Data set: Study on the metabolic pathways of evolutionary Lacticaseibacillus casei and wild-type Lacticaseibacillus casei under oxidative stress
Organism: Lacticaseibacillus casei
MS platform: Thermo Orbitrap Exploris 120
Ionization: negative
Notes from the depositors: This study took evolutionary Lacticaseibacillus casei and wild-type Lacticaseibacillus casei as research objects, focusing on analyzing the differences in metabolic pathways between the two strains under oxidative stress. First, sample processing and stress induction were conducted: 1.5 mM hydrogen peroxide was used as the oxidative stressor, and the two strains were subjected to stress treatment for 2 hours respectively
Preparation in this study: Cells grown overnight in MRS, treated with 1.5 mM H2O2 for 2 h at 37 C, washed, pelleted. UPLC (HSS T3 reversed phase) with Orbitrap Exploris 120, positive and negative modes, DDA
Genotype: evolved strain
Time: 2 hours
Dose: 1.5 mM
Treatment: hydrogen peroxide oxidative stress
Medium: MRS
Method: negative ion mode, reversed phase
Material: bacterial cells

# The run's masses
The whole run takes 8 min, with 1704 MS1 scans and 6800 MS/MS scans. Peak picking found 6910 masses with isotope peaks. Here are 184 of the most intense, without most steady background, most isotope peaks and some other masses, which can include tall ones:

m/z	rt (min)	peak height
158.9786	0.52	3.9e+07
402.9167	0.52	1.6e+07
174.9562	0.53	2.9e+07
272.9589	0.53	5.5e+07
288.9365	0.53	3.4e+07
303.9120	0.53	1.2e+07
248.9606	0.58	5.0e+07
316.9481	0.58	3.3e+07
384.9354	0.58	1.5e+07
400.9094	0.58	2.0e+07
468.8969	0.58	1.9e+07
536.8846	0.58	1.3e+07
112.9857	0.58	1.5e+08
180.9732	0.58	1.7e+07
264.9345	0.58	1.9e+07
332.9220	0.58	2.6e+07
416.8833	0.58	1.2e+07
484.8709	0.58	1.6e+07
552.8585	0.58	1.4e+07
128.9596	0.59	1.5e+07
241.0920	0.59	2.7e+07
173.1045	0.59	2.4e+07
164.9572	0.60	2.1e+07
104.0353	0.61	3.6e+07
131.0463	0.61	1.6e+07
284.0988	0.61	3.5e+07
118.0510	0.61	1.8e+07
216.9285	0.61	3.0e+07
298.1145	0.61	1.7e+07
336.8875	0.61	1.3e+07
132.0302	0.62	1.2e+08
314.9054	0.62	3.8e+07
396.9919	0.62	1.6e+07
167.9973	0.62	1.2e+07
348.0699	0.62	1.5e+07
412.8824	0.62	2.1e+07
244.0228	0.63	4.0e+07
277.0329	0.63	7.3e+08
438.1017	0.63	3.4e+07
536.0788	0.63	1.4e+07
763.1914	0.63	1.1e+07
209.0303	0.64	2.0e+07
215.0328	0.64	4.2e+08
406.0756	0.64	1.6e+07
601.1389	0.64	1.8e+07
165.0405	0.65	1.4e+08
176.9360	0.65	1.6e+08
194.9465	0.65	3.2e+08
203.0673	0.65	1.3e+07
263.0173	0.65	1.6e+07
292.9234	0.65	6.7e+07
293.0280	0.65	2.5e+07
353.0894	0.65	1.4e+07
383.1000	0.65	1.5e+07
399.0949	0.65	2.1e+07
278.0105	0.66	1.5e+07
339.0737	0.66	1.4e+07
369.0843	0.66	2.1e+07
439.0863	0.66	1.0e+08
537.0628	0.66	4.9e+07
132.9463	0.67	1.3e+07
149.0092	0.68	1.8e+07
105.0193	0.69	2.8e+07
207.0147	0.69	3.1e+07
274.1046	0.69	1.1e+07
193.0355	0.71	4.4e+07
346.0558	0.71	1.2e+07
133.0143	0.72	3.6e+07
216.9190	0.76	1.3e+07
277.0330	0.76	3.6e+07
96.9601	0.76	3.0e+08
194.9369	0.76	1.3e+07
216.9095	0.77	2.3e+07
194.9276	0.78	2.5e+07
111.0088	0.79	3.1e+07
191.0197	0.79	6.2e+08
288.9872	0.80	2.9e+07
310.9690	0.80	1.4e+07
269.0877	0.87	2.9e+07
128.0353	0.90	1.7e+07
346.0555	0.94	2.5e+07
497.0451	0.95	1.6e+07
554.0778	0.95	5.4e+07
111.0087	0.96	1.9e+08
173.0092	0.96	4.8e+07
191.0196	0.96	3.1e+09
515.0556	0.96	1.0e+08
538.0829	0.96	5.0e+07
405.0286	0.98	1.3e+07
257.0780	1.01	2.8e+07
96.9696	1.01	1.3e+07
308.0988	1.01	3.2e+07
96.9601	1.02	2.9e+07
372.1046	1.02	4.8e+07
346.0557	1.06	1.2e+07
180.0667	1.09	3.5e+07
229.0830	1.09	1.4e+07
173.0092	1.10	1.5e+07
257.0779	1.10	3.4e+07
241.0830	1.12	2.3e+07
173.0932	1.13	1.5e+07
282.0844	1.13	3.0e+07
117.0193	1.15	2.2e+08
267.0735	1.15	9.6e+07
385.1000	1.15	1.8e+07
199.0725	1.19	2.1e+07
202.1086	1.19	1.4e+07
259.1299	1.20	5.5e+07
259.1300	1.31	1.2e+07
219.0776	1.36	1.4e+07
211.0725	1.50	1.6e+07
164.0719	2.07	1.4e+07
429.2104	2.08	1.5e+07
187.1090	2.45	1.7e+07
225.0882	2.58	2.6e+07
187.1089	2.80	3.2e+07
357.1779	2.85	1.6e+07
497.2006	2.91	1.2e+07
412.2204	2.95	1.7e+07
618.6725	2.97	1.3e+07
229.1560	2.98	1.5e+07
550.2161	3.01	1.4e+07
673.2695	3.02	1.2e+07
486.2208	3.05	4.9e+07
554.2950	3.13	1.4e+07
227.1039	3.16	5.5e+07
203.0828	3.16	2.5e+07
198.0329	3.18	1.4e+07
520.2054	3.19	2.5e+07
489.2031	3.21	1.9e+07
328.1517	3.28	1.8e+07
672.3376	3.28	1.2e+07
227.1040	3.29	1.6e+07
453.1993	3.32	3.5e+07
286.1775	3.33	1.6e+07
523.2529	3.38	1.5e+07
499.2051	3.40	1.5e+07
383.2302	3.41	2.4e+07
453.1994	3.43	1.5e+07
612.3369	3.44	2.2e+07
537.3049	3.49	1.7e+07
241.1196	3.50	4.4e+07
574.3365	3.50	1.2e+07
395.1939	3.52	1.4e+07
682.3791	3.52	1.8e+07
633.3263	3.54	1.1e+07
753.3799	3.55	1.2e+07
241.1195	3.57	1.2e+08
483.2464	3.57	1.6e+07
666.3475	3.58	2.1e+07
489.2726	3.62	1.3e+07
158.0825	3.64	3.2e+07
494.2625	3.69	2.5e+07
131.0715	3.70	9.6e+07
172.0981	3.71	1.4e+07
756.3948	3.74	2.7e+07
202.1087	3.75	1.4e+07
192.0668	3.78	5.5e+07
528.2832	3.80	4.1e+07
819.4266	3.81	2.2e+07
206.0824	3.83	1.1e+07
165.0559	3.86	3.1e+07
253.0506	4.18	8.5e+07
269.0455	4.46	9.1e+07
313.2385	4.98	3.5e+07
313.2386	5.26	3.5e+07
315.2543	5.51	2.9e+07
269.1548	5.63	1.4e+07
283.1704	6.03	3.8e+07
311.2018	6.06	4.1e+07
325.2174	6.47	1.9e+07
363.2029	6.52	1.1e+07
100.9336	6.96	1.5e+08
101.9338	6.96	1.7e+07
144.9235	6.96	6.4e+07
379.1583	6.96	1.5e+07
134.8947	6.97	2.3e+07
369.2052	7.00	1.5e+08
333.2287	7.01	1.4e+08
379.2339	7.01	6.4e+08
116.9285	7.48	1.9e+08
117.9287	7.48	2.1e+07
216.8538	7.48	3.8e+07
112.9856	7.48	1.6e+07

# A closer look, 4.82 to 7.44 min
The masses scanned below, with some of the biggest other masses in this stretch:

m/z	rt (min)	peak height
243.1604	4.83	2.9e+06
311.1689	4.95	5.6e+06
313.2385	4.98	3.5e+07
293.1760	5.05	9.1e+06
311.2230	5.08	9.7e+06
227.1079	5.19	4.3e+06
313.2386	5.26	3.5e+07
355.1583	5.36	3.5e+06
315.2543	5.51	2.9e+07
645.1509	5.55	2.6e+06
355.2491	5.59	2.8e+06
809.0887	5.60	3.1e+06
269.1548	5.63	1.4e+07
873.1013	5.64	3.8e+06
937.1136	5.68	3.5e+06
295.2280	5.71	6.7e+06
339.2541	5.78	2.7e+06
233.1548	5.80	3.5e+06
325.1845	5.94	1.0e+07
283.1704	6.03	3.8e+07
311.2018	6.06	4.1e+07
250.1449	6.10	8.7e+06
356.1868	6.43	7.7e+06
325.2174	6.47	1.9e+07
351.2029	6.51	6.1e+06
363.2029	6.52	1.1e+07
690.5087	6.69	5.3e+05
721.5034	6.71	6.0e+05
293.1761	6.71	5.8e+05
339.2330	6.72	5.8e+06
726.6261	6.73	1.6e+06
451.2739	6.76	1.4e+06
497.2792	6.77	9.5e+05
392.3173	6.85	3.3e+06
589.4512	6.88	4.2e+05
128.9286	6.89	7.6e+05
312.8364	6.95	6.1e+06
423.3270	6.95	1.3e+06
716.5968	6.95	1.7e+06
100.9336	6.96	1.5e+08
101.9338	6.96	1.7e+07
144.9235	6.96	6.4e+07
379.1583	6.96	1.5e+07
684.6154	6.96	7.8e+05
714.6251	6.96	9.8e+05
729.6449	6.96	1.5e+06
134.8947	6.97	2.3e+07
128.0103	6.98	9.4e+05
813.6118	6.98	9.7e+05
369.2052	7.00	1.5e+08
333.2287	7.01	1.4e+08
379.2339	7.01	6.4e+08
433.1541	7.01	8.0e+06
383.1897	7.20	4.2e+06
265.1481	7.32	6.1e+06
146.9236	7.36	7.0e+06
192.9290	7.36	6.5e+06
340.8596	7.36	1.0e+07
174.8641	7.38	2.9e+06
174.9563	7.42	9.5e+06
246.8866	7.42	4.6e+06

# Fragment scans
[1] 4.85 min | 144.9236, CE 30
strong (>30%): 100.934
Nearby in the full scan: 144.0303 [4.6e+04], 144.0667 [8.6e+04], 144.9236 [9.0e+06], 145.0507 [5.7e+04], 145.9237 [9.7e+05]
Likely inorganic or metal-containing ion. This scan alone may not settle the call. (p = 0.78)

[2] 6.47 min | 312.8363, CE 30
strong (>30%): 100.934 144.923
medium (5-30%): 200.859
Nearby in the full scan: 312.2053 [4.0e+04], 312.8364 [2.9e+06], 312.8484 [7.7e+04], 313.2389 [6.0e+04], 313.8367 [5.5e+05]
Likely inorganic or metal-containing ion. (p = 0.80)

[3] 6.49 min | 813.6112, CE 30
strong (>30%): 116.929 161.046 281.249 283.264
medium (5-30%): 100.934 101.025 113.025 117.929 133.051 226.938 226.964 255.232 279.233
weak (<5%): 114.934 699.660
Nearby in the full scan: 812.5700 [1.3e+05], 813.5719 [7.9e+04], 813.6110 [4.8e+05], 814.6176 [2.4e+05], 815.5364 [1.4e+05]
By mass alone: 161.046 C6H9O5-, 113.025 C5H5O3-, 101.025 C4H5O3-. No formula scored well. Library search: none.

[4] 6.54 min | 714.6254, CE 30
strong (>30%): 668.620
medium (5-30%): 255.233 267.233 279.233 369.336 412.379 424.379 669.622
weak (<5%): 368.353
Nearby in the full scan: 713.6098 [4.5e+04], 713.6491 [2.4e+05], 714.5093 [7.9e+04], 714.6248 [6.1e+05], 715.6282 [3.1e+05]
The ion is C42H84NO7-. (p = 1.00)

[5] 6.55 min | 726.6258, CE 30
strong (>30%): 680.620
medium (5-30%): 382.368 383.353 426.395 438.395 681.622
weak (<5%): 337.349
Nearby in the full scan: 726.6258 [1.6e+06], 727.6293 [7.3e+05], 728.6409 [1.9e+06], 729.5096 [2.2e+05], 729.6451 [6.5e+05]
The ion is C43H84NO7-. (p = 1.00)

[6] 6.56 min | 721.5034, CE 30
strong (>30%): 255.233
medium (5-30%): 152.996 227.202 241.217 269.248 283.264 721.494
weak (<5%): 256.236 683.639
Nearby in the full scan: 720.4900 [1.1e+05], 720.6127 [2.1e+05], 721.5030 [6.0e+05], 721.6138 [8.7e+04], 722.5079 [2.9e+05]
Lipid: PG 16:0_16:0 (C38H75O10P, [M-H]-).

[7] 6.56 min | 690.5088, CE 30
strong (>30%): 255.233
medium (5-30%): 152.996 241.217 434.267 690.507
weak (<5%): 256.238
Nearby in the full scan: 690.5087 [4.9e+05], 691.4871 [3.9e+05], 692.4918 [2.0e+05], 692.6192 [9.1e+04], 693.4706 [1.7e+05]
The ion is C37H73NO8P-. (p = 1.00) Class: Glycerophospholipids.

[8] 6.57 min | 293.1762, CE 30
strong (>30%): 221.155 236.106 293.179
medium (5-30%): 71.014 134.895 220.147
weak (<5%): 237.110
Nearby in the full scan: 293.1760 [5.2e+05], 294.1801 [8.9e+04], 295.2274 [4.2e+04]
Likely formula C17H26O4 ([M-H]-, ion C17H25O4-). (p = 0.98).
Candidates for C17H26O4 [M-H]-, with the chance of each: CC(C)(C)C1=CC(O)(CCC(=O)O)C=C(C(C)(C)C)C1=O (0.32); CCOC(=O)C1=CC(O)(C(C)(C)C)C(=O)C(C(C)(C)C)=C1 (0.04); (3,5-ditert-butyl-4-hydroxyphenyl) 3-hydroxypropanoate, CC(C)(C)c1cc(OC(=O)CCO)cc(C(C)(C)C)c1O (0.04); none of these (0.60)

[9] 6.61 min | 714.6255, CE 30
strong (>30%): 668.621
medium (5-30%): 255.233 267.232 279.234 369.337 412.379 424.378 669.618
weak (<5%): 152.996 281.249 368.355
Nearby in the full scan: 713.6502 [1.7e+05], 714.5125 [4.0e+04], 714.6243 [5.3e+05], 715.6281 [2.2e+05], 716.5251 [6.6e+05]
The ion is C42H84NO7-. (p = 1.00)

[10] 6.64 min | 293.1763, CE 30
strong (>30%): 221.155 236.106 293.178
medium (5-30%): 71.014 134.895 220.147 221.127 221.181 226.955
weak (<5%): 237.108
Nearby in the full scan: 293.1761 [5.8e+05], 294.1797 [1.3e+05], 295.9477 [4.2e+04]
By mass alone: 71.014 C3H3O2-. Candidate ion formulas, none certain: C17H25O4-, score 0.91. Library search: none.

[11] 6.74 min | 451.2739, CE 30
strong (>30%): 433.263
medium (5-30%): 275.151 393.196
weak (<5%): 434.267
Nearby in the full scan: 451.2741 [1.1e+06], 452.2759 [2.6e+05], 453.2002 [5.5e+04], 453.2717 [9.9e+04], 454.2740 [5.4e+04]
Neutral losses: H2O to 433.263. Candidate ion formulas, none certain: C22H43O7S-, score 0.30. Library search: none.

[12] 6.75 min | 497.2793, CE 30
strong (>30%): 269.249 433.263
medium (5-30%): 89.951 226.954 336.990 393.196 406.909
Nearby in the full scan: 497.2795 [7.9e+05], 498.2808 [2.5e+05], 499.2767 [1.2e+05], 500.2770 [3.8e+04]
Neutral losses: CH2O2 + H2O to 433.263. Candidate ion formulas, none certain: C23H45O9S-, score 0.19; C25H42N2O6P-, score 0.09. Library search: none.

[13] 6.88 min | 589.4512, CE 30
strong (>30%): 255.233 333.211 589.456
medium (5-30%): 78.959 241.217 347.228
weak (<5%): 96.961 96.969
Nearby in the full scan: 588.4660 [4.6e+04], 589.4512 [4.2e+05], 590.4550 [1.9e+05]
Candidate ion formulas, none certain: C33H65O6S-, score 0.16. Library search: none.

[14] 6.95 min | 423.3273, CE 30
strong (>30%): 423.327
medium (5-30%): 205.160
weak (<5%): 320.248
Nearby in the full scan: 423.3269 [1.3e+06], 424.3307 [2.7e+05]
Likely formula C29H44O2 ([M-H]-, ion C29H43O2-). This scan alone may not settle the call. (p = 0.85).
Candidates for C29H44O2 [M-H]-, with the chance of each: CC(C)(C)c1cc(Cc2cc(C(C)(C)C)cc(C(C)(C)C)c2O)c(O)c(C(C)(C)C)c1 (0.09); Antioxidant 702, CC(C)(C)c1cc(Cc2cc(C(C)(C)C)c(O)c(C(C)(C)C)c2)cc(C(C)(C)C)c1O (0.04); CC(C)(C)CC(C)(C)c1ccc(O)c(Cc2cc(C(C)(C)CC(C)(C)C)ccc2O)c1 (0.03); none of these (0.84)

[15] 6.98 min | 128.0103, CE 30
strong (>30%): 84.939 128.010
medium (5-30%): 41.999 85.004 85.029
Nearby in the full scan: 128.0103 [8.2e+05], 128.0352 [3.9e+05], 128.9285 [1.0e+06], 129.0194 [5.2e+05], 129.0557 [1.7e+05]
The ion is C3H2N3O3-. This scan alone may not settle the call.

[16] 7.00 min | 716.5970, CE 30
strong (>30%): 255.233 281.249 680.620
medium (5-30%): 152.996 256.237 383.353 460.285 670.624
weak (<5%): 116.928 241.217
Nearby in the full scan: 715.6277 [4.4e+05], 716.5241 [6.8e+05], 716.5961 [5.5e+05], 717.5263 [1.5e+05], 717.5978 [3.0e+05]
Neutral losses: HCl to 680.620. Likely formula C42H83NO5 ([M+Cl]-, ion C42H83ClNO5-). (p = 0.78) The spectrum may be mixed.

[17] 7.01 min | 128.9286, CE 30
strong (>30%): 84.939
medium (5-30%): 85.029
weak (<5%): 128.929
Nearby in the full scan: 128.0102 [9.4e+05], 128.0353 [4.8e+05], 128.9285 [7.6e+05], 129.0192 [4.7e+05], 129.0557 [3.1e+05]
Likely inorganic or metal-containing ion. (p = 0.80) The spectrum may be mixed.

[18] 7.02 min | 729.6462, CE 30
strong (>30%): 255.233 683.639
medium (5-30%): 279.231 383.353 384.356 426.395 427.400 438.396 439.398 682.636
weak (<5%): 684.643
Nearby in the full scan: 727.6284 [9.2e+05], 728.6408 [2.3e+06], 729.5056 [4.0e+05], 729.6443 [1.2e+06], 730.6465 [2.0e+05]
The ion is C43H86NO7-. What was isolated is the M+1 isotope of that ion.

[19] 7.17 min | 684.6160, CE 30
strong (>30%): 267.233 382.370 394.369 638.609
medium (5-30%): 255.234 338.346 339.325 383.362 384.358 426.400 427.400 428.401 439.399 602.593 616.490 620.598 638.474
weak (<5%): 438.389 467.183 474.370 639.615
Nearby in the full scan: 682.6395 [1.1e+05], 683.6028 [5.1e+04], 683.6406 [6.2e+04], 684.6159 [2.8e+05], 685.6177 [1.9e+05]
Candidate ion formulas, none certain: C41H82NO6-, score 0.91. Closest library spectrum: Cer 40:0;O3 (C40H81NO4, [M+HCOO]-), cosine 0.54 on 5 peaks; too weak to name it.

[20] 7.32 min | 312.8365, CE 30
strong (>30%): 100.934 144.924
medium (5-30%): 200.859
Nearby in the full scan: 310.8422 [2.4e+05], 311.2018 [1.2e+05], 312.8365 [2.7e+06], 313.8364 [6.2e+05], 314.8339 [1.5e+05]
Likely inorganic or metal-containing ion. (p = 0.80)

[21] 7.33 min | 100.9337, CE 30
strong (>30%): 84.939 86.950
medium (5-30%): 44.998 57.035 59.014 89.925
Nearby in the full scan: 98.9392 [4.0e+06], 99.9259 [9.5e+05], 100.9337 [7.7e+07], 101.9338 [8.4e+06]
Likely inorganic or metal-containing ion. (p = 0.80)

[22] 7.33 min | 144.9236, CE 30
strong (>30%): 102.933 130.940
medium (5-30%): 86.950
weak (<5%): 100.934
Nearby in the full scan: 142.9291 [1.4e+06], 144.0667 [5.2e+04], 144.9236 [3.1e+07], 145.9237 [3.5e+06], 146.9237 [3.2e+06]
Likely inorganic or metal-containing ion. (p = 0.80)

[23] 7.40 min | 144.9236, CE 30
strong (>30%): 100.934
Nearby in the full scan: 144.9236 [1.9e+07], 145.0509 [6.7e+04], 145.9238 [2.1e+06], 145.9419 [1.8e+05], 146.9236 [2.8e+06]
Likely inorganic or metal-containing ion. This scan alone may not settle the call. (p = 0.76)

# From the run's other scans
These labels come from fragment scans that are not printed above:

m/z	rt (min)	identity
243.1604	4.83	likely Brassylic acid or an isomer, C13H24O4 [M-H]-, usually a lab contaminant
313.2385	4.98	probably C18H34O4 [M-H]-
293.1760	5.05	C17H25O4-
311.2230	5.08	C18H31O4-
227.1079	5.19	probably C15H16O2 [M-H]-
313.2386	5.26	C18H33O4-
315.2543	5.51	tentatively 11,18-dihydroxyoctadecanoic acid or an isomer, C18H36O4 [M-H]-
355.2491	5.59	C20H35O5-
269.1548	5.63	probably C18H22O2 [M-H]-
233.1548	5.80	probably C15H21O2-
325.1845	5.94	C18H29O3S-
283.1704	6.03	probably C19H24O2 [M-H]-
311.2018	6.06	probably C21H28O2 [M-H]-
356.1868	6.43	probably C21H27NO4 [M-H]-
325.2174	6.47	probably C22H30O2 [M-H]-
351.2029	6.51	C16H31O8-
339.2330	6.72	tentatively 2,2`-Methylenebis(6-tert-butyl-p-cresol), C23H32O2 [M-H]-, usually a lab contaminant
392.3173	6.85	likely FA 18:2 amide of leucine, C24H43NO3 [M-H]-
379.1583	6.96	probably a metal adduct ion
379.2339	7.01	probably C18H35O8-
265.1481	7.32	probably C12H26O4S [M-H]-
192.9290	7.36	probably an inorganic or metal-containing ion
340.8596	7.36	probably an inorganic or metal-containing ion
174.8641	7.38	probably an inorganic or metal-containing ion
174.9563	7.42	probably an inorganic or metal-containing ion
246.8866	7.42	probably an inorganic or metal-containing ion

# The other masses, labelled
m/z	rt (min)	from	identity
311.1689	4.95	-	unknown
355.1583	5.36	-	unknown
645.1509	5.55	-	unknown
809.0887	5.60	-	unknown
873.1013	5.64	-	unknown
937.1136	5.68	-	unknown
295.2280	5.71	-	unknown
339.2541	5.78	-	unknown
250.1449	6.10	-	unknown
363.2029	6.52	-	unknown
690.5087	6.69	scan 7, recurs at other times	C37H73NO8P- (perhaps background, or a peak's tail)
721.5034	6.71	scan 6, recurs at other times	PG 16:0_16:0 or its isomer BMP, C38H75O10P [M-H]- (perhaps background, or a peak's tail)
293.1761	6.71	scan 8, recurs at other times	probably C17H26O4 [M-H]- (perhaps background, or a peak's tail)
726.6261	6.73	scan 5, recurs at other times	C43H84NO7- (perhaps background, or a peak's tail)
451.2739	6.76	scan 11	unknown
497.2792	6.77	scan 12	unknown
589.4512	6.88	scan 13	unknown
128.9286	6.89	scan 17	probably an inorganic or metal-containing ion
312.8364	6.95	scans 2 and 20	probably an inorganic or metal-containing ion
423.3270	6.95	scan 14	probably C29H44O2 [M-H]-
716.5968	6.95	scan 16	probably C42H83NO5 [M+Cl]- (the spectrum may be mixed)
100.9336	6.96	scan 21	probably an inorganic or metal-containing ion
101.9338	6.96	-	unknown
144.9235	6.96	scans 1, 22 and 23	probably an inorganic or metal-containing ion
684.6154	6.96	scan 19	unknown
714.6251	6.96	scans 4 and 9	C42H84NO7-
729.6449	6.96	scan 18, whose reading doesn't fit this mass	unknown
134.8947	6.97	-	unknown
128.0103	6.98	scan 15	probably C3H2N3O3-
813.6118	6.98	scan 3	unknown
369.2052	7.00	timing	probably [M+Cl]- of the molecule that gives 379.2339 (C17H34O6)
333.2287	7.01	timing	probably [M-H]- of the molecule that gives 379.2339 (C17H34O6)
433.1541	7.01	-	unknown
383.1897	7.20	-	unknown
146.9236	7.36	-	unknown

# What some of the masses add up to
- At 7.01 min, 3 masses probably come from one molecule, C17H34O6: 379.2339 [M+HCOO]-, 333.2287 [M-H]- and 369.2052 [M+Cl]-.